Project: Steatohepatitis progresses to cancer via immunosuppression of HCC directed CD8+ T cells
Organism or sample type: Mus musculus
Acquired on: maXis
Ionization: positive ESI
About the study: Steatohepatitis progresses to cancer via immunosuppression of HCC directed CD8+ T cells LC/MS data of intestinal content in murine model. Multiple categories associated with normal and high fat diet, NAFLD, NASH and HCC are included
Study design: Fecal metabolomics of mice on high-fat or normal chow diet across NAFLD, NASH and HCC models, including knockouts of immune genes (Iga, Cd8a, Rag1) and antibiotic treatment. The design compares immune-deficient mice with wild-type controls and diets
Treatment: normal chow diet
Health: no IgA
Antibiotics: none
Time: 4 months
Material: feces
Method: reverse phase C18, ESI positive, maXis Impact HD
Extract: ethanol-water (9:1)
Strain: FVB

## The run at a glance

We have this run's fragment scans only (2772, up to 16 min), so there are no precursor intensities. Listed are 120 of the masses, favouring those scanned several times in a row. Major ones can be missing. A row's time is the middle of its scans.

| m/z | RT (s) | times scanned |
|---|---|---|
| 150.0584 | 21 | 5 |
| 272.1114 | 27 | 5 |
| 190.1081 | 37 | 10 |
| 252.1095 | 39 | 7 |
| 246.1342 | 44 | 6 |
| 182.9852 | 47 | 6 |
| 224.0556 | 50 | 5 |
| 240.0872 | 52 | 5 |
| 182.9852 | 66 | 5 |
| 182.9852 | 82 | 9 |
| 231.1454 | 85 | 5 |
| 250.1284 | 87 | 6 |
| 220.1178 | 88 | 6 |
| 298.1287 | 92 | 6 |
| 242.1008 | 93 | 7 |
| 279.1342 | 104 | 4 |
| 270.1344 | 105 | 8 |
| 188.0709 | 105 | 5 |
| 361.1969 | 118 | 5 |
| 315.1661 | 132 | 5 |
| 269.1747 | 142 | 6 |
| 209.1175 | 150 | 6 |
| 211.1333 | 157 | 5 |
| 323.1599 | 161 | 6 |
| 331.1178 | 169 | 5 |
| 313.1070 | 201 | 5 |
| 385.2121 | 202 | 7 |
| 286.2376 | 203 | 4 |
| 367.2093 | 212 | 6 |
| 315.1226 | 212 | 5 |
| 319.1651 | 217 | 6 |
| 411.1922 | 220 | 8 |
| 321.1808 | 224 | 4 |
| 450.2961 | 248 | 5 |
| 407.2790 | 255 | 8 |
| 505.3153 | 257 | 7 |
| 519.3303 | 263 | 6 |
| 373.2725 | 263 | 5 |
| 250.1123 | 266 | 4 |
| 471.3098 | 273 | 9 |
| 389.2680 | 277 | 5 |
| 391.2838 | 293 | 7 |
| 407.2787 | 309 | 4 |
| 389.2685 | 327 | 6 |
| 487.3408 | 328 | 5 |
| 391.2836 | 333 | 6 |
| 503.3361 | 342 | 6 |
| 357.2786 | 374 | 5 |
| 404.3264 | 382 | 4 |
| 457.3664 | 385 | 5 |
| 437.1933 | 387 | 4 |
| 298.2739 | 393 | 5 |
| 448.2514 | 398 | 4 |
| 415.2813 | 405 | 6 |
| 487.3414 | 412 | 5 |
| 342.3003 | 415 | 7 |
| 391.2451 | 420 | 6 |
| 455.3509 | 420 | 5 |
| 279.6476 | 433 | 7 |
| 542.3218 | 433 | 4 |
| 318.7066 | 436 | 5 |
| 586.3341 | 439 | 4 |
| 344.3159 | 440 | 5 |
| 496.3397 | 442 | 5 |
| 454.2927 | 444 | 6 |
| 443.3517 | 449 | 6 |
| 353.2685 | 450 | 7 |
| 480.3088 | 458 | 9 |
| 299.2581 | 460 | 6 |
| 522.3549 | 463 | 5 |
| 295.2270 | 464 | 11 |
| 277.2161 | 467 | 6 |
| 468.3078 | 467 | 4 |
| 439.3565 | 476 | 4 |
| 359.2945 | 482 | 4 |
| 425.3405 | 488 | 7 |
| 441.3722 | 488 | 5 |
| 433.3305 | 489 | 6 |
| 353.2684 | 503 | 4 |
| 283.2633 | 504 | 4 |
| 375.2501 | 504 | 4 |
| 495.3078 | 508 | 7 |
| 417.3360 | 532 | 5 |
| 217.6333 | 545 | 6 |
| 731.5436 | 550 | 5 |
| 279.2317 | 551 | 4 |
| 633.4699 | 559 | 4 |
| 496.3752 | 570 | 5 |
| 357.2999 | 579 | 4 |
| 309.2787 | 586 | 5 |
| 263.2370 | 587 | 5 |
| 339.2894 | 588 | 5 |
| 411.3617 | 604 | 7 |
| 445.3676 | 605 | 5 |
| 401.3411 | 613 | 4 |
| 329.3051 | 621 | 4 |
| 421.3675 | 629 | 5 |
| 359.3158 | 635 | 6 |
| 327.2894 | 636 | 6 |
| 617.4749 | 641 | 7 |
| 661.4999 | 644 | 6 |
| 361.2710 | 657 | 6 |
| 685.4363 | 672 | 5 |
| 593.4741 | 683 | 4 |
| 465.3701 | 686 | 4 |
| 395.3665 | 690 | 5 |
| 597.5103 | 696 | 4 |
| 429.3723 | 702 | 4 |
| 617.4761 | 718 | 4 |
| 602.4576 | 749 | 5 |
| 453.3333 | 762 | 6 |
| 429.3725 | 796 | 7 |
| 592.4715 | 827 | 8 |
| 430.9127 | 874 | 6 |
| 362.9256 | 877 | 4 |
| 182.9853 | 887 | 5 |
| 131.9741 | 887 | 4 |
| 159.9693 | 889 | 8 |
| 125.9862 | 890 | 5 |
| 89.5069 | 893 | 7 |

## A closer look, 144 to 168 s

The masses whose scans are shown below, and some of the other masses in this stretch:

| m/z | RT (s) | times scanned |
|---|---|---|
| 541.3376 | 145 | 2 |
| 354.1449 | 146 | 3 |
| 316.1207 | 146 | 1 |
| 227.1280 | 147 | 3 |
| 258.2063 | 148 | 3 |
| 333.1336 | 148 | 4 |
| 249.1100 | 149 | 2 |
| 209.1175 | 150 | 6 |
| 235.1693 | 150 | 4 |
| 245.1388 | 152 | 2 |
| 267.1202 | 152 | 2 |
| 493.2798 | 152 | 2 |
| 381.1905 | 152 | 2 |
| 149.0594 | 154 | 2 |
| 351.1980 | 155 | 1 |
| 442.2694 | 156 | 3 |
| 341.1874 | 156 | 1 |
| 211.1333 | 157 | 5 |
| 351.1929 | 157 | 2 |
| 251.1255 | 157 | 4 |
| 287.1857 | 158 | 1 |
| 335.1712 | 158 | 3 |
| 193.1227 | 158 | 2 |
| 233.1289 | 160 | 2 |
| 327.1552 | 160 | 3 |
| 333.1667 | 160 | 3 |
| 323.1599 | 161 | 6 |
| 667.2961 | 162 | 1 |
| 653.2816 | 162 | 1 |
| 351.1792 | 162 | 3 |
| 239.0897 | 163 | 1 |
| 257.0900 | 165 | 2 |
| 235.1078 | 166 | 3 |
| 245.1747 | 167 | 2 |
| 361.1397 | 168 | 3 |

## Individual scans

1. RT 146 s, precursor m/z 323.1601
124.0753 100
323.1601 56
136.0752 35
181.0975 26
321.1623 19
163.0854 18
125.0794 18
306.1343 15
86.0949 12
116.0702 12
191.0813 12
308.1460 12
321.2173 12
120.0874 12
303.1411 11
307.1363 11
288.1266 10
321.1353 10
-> Ion C16H23N2O5+, likely [M+H]+ of C16H22N2O5; structure open.
Peak formulas, by exact mass:
  116.0702 C5H10NO2+
  124.0753 C7H10NO+
  136.0752 C8H10NO+
  163.0854 C9H11N2O+
  181.0975 C9H13N2O2+
  191.0813 C10H11N2O2+
  306.1343 C16H20NO5+
  323.1601 precursor

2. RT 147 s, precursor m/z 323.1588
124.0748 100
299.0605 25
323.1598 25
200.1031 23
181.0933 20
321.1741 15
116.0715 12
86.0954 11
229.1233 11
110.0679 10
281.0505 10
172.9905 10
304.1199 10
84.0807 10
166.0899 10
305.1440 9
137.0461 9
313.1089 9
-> Small ions: 86.0954 C5H12N+, 84.0807 C5H10N+.

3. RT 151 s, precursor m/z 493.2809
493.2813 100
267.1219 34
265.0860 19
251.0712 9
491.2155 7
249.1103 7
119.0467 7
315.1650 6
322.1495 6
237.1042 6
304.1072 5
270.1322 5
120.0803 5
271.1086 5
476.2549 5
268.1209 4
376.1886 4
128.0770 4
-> [M+H]+ of C28H36N4O4; a weak lead is O=C1C2c3cc(ccc3OC2c2ccc(O)cc2)C2CC(O)=NCCCN1CCCCNCCCN2 or something close to it. A better scan would help confirm this.
Possible structures for C28H36N4O4 [M+H]+ (probability):
  0.28 O=C1C2c3cc(ccc3OC2c2ccc(O)cc2)C2CC(O)=NCCCN1CCCCNCCCN2
  0.10 O=C1CC2NCCCNCCCCN(CCCN1)C(=O)C=Cc1ccc(O)c(c1)Oc1ccc2cc1
  0.09 O=C1CC2NCCCNCCCCN(CCCN1)C(=O)C1c3c(cccc32)OC1c1ccc(O)cc1
  0.05 O=C1CC2NCCCCNCCCN(CCCN1)C(=O)C1c3cc2ccc3OC1c1ccc(O)cc1
  0.48 not listed
Peak formulas, by exact mass:
  119.0467 C6H5N3+•
  120.0803 C8H10N+
  251.0712 C16H11O3+
  265.0860 C17H13O3+
  267.1219 C12H17N3O4+•
  268.1209 C16H16N2O2+•
  270.1322 C11H18N4O4+•
  271.1086 C15H15N2O3+
  304.1072 C18H14N3O2+
  476.2549 C28H34N3O4+
  493.2813 precursor

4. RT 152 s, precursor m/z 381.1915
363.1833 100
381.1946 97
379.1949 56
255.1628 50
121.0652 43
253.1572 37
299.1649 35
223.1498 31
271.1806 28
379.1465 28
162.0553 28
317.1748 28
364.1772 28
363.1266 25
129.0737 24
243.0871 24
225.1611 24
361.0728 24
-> Mass differences fit CH2O2 + H2O to 317.1748. Small ions: 121.0652 C8H9O+.

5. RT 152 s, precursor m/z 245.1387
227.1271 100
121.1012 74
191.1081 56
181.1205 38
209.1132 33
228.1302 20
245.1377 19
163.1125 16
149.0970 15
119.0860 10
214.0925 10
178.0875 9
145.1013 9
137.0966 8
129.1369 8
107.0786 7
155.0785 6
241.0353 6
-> Ion C12H21O5+, likely [M+H]+ of C12H20O5; structure open.

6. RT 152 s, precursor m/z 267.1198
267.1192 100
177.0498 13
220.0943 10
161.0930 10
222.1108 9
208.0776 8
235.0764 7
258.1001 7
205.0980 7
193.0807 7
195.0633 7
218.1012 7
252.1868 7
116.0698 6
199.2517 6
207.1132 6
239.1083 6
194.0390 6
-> Elutes with scan 5, and together they fit one molecule, C12H20O5, as [M+H]+ there and [M+Na]+ here. So this ion is probably C12H20NaO5+.

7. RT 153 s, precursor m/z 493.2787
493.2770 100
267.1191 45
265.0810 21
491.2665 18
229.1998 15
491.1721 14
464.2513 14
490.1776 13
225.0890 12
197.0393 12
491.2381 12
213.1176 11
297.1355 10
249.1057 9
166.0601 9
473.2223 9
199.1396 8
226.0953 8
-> Tentative composition C28H37N4O4+. A better scan would help confirm this.

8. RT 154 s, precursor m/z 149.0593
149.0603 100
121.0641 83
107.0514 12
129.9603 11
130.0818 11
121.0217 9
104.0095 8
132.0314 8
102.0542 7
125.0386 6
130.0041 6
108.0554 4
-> Tentative composition C9H9O2+.
Peak formulas, by exact mass:
  121.0641 C8H9O+
  149.0603 precursor

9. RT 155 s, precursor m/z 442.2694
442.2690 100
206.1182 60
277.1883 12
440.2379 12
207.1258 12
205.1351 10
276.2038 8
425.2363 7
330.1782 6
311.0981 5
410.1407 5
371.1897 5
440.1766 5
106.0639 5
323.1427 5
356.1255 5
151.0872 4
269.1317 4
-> Tentative composition C25H36N3O4+. A better scan would help confirm this.
Peak formulas, by exact mass:
  151.0872 C8H11N2O+
  206.1182 C12H16NO2+
  207.1258 C12H17NO2+•
  442.2690 precursor

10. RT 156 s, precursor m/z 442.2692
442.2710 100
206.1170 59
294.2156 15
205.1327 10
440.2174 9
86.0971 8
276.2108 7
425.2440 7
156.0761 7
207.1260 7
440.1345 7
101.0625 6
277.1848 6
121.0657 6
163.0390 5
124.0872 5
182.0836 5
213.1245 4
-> Tentative composition C25H36N3O4+.
Peak formulas, by exact mass:
  86.0971 C5H12N+
  124.0872 C6H10N3+
  156.0761 C6H10N3O2+
  163.0390 C9H7O3+
  205.1327 C12H17N2O+
  206.1170 C12H16NO2+
  207.1260 C12H17NO2+•
  294.2156 C16H28N3O2+
  425.2440 C25H33N2O4+
  442.2710 precursor

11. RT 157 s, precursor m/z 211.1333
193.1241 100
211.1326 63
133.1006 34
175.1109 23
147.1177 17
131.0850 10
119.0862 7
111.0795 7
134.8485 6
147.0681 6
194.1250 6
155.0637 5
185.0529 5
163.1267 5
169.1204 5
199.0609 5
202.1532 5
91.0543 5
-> Composition C12H19O3+; not identified further.

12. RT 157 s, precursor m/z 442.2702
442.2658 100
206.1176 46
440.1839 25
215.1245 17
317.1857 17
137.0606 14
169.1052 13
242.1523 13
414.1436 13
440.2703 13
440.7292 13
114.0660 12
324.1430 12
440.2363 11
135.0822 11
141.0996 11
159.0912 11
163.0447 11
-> Small ions: 159.0912 C10H11N2+.

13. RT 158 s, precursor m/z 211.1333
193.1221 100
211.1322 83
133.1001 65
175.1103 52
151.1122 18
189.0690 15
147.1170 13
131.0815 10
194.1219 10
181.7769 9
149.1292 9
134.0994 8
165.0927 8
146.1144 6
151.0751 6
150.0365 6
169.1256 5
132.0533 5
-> Ion C12H19O3+, likely [M+H]+ of C12H18O3; structure open.
Possible structures for C12H18O3 [M+H]+ (probability):
  0.20 Jasmonic acid, CCC=CCC1C(=O)CCC1CC(=O)O
  0.80 not listed
Peak formulas, by exact mass:
  133.1001 C10H13+
  147.1170 C11H15+
  151.0751 C9H11O2+
  151.1122 C10H15O+
  193.1221 C12H17O2+
  211.1322 precursor

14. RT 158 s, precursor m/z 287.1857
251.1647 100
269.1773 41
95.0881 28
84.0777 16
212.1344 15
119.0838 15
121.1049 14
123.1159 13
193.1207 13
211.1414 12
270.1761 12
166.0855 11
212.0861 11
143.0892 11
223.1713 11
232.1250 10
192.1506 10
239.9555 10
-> Tentative composition C15H27O5+.

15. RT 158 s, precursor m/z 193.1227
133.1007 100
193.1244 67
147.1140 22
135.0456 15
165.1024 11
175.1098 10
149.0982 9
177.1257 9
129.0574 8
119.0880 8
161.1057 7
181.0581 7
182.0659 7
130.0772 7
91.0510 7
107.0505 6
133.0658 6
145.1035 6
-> Tentative formulas, best first: C12H17O2+, score 0.48. Mass differences fit C2H4O2 to 133.1007. Small ions: 133.1007 C10H13+.

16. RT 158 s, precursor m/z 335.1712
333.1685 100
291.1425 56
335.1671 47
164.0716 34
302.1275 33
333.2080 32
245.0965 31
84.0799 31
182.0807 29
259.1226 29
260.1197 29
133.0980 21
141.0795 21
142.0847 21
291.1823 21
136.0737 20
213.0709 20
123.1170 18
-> Mass differences fit CO2 to 291.1823. Small ions: 123.1170 C9H15+, 84.0799 C5H10N+.

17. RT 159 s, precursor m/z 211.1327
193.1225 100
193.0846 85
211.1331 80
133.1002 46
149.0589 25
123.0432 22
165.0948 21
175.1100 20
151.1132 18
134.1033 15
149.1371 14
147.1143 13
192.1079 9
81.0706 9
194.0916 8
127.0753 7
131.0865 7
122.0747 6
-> Composition C12H19O3+; not identified further.
Possible structures for C12H18O3 [M+H]+ (probability):
  0.07 Jasmonic acid, CCC=CCC1C(=O)CCC1CC(=O)O
  0.04 Botryosphaerinone, CCC=CCC1CC(=O)CC1CC(=O)O
  0.89 not listed
Peak formulas, by exact mass:
  81.0706 C6H9+
  123.0432 C7H7O2+
  127.0753 C7H11O2+
  133.1002 C10H13+
  149.0589 C9H9O2+
  193.1225 C12H17O2+
  211.1331 precursor

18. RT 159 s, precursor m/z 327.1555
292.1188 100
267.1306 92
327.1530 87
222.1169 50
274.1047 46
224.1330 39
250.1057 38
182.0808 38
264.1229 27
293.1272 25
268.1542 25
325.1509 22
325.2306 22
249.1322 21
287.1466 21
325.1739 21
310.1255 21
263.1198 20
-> Composition C15H23N2O6+; not identified further. A better scan would help confirm this.

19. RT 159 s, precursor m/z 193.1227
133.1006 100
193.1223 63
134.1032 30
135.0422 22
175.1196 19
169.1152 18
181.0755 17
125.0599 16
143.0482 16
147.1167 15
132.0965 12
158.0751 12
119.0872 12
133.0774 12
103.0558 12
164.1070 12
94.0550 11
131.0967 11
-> Ion C12H17O2+, likely [M+H]+ of C12H16O2; structure open.

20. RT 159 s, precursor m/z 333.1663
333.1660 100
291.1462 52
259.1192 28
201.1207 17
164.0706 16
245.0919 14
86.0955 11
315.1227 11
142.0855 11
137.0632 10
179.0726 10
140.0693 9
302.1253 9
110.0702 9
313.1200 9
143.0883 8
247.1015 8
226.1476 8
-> Tentative formulas, best first: C15H21N6O3+, score 0.08. Small ions: 110.0702 C5H8N3+, 86.0955 C5H12N+.

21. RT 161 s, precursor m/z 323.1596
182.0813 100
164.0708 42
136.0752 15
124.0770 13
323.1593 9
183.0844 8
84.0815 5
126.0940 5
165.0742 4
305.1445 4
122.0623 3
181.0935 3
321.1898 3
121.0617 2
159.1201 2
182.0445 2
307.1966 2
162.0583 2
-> Tentative composition C16H23N2O5+. A better scan would help confirm this.
Peak formulas, by exact mass:
  84.0815 C5H10N+
  136.0752 C8H10NO+
  164.0708 C9H10NO2+
  182.0813 C9H12NO3+
  323.1593 precursor

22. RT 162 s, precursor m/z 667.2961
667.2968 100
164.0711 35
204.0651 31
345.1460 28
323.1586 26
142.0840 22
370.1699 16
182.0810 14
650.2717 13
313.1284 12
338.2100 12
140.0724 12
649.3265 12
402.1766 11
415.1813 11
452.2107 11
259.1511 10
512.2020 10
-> This mass peaks at the same time as that of scan 1, and together they fit one molecule, C16H22N2O5, as [M+H]+ there and [2M+Na]+ here. Without that clue: No annotation.

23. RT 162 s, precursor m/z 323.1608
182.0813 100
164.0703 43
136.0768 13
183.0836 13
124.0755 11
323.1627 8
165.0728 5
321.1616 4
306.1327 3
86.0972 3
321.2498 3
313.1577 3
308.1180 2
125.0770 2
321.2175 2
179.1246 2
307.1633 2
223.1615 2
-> Tentative composition C16H23N2O5+. A better scan would help confirm this.
Peak formulas, by exact mass:
  124.0755 C7H10NO+
  164.0703 C9H10NO2+
  182.0813 C9H12NO3+
  323.1627 precursor

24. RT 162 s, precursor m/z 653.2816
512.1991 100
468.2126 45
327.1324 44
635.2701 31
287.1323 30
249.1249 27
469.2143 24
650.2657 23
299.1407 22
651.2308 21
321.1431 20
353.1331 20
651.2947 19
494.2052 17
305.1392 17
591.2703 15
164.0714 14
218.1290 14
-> Ion C36H40F3N2O6+; neutral C36H39F3N2O6, RDBE 17; structure open.
Peak formulas, by exact mass:
  164.0714 C6H11FNO3+
  218.1290 C14H18O2+•
  249.1249 C10H18FN2O4+
  635.2701 C36H38F3N2O5+

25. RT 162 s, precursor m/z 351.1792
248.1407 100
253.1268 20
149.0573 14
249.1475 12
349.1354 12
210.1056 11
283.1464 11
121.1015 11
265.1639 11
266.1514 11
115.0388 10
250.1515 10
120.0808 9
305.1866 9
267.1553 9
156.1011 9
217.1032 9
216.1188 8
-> Small ions: 121.1015 C9H13+, 120.0808 C8H10N+, 115.0388 C5H7O3+.

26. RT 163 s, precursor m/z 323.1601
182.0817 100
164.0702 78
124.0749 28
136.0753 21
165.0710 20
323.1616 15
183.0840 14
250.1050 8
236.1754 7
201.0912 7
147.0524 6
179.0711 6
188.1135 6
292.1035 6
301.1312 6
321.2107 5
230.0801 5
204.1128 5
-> Tentative composition C16H23N2O5+.
Peak formulas, by exact mass:
  124.0749 C7H10NO+
  136.0753 C8H10NO+
  164.0702 C9H10NO2+
  182.0817 C9H12NO3+
  201.0912 C13H13O2+
  230.0801 C13H12NO3+
  323.1616 precursor

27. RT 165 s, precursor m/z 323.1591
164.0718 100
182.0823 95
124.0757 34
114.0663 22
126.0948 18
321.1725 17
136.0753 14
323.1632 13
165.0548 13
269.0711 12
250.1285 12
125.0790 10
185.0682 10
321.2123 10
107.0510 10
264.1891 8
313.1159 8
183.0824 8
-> Tentative composition C16H23N2O5+. A better scan would help confirm this.

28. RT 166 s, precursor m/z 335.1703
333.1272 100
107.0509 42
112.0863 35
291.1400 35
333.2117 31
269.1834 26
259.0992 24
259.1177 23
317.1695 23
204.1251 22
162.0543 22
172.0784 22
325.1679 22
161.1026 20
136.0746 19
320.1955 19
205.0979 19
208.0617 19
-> Small ions: 112.0863 C5H10N3+.

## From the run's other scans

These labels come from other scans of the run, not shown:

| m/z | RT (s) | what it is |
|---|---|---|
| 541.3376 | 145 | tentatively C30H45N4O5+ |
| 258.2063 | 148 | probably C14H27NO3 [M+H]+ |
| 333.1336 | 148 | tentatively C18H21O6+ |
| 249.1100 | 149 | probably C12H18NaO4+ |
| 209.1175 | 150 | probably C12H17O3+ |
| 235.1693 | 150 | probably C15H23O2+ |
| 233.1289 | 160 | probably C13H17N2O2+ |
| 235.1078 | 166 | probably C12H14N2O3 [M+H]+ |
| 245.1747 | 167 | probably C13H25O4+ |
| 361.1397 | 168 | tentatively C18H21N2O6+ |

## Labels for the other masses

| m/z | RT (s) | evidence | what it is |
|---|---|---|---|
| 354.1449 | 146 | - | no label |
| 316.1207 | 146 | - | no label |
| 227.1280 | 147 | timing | probably [M+H-H2O]+ of the molecule that gives 245.1388 (C12H20O5) |
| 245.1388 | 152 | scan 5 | probably C12H20O5 [M+H]+ |
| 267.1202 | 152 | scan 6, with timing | probably [M+Na]+ of the molecule that gives 245.1388 (C12H20O5) |
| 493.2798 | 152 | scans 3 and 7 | tentatively O=C1C2c3cc(ccc3OC2c2ccc(O)cc2)C2CC(O)=NCCCN1CCCCNCCCN2 or an isomer, C28H36N4O4 [M+H]+ |
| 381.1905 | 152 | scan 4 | no label |
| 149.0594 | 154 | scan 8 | tentatively C9H9O2+ |
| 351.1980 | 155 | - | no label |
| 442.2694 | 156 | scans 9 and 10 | tentatively C25H36N3O4+ |
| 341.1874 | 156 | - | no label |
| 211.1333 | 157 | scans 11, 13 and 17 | probably C12H18O3 [M+H]+ |
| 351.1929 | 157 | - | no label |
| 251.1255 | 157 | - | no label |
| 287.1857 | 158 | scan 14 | tentatively C15H27O5+ |
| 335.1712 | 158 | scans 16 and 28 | no label |
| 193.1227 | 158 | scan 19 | probably C12H16O2 [M+H]+ |
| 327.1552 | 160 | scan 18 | probably C15H23N2O6+ |
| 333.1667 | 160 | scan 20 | no label |
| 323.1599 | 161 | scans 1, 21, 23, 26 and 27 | probably C16H22N2O5 [M+H]+ |
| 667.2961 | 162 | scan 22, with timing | probably [2M+Na]+ of the molecule that gives 323.1599 (C16H22N2O5) |
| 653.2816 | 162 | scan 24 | C36H40F3N2O6+ |
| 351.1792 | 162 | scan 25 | no label |
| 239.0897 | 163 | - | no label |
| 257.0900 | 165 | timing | probably [M+Na]+ of the molecule that gives 235.1078 (C12H14N2O3) |

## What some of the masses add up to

- At 152 s, 3 masses probably come from one molecule, C12H20O5: 245.1388 [M+H]+, 267.1202 [M+Na]+ and 227.1280 [M+H-H2O]+.
- At 161 s, 2 masses probably come from one molecule, C16H22N2O5: 323.1599 [M+H]+ and 667.2961 [2M+Na]+.
- At 166 s, 2 masses probably come from one molecule, C12H14N2O3: 235.1078 [M+H]+ and 257.0900 [M+Na]+.